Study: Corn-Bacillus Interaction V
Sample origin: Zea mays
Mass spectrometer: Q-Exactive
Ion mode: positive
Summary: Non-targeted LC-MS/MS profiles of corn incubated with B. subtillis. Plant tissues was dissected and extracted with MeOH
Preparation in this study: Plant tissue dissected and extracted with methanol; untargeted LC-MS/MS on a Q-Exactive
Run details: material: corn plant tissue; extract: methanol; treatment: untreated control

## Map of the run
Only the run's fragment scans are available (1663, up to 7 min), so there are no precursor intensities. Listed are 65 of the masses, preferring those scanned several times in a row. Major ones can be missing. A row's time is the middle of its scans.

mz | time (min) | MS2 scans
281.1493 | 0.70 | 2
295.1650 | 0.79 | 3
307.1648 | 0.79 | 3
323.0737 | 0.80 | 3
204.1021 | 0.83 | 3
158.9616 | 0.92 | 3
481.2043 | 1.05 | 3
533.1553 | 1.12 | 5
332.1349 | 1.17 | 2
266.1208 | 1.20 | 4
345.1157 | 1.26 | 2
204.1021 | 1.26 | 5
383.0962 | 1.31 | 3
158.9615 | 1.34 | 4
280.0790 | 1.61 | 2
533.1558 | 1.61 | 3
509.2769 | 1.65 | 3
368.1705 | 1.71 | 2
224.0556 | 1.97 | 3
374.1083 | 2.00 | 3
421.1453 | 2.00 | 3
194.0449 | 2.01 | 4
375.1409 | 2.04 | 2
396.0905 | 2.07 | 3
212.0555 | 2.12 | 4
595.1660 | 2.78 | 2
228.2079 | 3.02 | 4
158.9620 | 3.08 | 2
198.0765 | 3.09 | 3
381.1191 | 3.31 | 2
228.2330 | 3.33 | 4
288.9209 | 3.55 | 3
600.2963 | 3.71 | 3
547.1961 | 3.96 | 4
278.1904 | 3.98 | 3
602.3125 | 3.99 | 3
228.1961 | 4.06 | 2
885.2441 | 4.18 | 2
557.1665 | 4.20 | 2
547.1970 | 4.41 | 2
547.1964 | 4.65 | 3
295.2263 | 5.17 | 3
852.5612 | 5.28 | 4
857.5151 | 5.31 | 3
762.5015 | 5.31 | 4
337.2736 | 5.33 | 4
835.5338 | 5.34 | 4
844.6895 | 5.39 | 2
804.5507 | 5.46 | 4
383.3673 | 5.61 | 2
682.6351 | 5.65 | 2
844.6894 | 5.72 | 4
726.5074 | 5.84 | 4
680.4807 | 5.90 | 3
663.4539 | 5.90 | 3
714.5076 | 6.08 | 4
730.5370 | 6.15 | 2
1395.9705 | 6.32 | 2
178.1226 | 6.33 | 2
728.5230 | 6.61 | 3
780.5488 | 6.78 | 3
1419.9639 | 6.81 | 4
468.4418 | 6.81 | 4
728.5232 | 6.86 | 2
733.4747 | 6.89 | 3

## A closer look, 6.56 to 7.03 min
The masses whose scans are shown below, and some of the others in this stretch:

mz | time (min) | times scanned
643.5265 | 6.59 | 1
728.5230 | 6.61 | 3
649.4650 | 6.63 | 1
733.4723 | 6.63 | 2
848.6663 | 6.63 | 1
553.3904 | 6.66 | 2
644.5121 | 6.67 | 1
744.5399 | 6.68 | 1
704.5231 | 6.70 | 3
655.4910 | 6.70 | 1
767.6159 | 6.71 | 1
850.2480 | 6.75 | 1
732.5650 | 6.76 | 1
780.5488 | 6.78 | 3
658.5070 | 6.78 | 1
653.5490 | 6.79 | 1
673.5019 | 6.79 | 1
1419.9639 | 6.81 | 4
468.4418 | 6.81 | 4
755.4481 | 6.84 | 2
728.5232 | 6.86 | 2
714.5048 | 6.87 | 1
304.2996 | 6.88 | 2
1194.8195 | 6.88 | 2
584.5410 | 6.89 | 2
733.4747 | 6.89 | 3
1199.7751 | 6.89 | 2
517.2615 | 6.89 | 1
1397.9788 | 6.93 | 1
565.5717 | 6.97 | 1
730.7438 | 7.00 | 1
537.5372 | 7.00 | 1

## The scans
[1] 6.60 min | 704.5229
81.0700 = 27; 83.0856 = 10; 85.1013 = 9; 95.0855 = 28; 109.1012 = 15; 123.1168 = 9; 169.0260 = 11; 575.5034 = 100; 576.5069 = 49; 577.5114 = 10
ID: Fragments: 575.5034 C37H67O4+, 95.0855 C7H11+, 81.0700 C6H9+. Ion C38H75NO8P+, likely [M+NH4]+ of C38H71O8P; structure open. Class: Glycerophospholipids.

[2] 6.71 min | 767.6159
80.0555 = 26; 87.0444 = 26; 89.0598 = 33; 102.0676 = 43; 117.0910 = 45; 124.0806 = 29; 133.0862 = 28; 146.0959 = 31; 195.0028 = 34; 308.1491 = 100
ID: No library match. Formula: undetermined. Small ions: 146.0959 C10H12N+, 133.0862 C6H13O3+, 117.0910 C6H13O2+, 89.0598 C4H9O2+, 87.0444 C4H7O2+.

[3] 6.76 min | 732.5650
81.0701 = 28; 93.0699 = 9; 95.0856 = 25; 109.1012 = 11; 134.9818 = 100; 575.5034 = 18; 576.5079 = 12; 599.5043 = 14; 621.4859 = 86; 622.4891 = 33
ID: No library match. Formula: undetermined. Small ions: 109.1012 C8H13+, 95.0856 C7H11+, 93.0699 C7H9+, 81.0701 C6H9+.

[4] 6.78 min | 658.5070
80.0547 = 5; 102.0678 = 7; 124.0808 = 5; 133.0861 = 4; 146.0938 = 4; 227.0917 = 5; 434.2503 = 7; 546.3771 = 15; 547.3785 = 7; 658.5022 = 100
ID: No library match. Formula: undetermined. Small ions: 133.0861 C6H13O3+.

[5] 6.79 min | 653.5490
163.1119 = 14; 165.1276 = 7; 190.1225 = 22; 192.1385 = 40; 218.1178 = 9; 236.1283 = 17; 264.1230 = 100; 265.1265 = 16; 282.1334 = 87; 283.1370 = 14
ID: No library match. Formula: undetermined. Small ions: 165.1276 C11H17O+, 163.1119 C11H15O+.

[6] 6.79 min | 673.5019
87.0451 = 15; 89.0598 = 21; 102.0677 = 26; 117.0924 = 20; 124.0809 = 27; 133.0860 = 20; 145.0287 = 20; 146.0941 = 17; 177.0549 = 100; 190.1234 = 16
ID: Ion formula probably C39H70NaO7+. This ion alone may not settle the call.

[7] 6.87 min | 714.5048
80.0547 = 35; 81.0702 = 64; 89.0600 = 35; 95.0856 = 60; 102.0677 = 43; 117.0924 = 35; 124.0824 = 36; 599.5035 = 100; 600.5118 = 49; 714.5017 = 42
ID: Ion formula C39H73NO8P+; adduct and structure open. Class: Glycerophospholipids. This scan alone may not settle the call.

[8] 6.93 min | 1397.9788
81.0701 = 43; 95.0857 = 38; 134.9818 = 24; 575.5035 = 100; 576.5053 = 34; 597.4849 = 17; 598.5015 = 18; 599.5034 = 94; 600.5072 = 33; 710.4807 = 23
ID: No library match. Formula: undetermined. Small ions: 95.0857 C7H11+, 81.0701 C6H9+.

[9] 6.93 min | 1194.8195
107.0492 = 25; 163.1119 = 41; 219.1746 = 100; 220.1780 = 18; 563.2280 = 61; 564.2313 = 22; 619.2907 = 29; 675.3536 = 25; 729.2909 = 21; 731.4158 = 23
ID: Fragments: 675.3536 C40H51O9+, 219.1746 C15H23O+, 163.1119 C11H15O+. Likely Antioxidant 1010, CC(C)(C)c1cc(CCC(=O)OCC(COC(=O)CCc2cc(C(C)(C)C)c(O)c(C(C)(C)C)c2)(COC(=O)CCc2cc(C(C)(C)C)c(O)c(C(C)(C)C)c2)COC(=O)CCc2cc(C(C)(C)C)c(O)c(C(C)(C)C)c2)cc(C(C)(C)C)c1O (C73H108O12, [M+NH4]+).
Possible structures for C73H108O12 [M+NH4]+ (probability):
Antioxidant 1010, CC(C)(C)c1cc(CCC(=O)OCC(COC(=O)CCc2cc(C(C)(C)C)c(O)c(C(C)(C)C)c2)(COC(=O)CCc2cc(C(C)(C)C)c(O)c(C(C)(C)C)c2)COC(=O)CCc2cc(C(C)(C)C)c(O)c(C(C)(C)C)c2)cc(C(C)(C)C)c1O (83%)
something else (17%)

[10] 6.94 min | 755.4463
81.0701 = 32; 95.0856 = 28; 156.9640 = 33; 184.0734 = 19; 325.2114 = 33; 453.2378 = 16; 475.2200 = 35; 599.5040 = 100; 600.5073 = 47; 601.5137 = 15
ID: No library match. Formula: undetermined. Small ions: 95.0856 C7H11+, 81.0701 C6H9+.

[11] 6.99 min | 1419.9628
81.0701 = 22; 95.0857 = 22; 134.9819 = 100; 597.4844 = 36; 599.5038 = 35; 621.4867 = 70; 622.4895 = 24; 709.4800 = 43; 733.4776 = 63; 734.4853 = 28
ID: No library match. Formula: undetermined. Small ions: 95.0857 C7H11+, 81.0701 C6H9+.

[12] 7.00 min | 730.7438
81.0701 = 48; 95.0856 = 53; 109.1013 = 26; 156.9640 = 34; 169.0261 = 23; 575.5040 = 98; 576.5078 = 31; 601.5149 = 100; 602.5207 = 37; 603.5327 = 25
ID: Assigned product ions: 109.1013 C8H13+, 95.0856 C7H11+, 81.0701 C6H9+. Ion C49H96NO2+, likely [M+NH4]+ of C49H92O2; structure open. Much of the strong signal is not assigned to this ion.

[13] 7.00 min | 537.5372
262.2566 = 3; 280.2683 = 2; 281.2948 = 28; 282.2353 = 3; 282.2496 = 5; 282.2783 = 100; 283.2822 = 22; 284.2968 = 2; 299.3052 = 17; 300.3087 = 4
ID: Tentatively N-[2-(hexadecanoylamino)ethyl]hexadecanamide, CCCCCCCCCCCCCCCC(=O)NCCNC(=O)CCCCCCCCCCCCCCC or a related isomer (C34H68N2O2, [M+H]+). Class: Fatty Acyls.

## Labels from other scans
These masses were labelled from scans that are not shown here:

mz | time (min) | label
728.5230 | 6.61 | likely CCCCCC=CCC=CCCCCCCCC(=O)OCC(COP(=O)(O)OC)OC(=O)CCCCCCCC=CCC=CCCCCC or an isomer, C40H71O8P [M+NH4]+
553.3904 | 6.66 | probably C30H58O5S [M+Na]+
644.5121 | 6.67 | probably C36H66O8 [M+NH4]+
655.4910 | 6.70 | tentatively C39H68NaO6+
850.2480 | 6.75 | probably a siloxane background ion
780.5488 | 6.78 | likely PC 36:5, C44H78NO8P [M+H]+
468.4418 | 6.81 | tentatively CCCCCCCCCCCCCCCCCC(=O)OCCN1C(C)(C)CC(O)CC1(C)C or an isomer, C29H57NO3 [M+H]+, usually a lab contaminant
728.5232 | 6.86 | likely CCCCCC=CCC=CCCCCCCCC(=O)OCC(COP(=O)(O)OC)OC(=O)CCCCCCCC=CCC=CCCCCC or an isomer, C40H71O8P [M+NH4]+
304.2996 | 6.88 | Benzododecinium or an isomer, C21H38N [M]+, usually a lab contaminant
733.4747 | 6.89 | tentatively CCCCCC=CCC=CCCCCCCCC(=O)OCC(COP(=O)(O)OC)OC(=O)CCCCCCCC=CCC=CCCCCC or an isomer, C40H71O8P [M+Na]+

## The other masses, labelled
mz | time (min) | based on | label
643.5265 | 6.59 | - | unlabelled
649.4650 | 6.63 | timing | probably [M+Na]+ of the molecule that gives 644.5121 (C36H66O8)
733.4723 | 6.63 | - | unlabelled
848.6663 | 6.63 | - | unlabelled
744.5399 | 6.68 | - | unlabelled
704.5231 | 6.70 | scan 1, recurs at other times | probably C38H71O8P [M+NH4]+ (perhaps background, or a peak's tail)
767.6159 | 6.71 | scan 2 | unlabelled
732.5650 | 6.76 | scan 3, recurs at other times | unlabelled (perhaps background, or a peak's tail)
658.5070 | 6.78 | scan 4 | unlabelled
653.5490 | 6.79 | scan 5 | unlabelled
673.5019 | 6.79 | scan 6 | tentatively C39H70NaO7+
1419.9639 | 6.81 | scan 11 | unlabelled
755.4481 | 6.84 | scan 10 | unlabelled
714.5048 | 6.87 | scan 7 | probably C39H73NO8P+
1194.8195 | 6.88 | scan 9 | likely Antioxidant 1010, C73H108O12 [M+NH4]+, usually a lab contaminant
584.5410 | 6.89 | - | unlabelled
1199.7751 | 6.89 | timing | probably [M+Na]+ of the molecule that gives 1194.8195 (likely Antioxidant 1010), usually a lab contaminant
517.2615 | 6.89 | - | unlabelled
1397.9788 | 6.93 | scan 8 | unlabelled
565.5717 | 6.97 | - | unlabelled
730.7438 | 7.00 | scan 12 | probably C49H92O2 [M+NH4]+ (the spectrum may be mixed)
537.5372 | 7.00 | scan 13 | tentatively N-[2-(hexadecanoylamino)ethyl]hexadecanamide or an isomer, C34H68N2O2 [M+H]+, usually a lab contaminant

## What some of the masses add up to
- At 6.67 min, 2 masses probably come from one molecule, C36H66O8: 644.5121 [M+NH4]+ and 649.4650 [M+Na]+.
- At 6.88 min, 2 masses probably come from one molecule, likely Antioxidant 1010 (C73H108O12), usually a lab contaminant: 1194.8195 [M+NH4]+ and 1199.7751 [M+Na]+.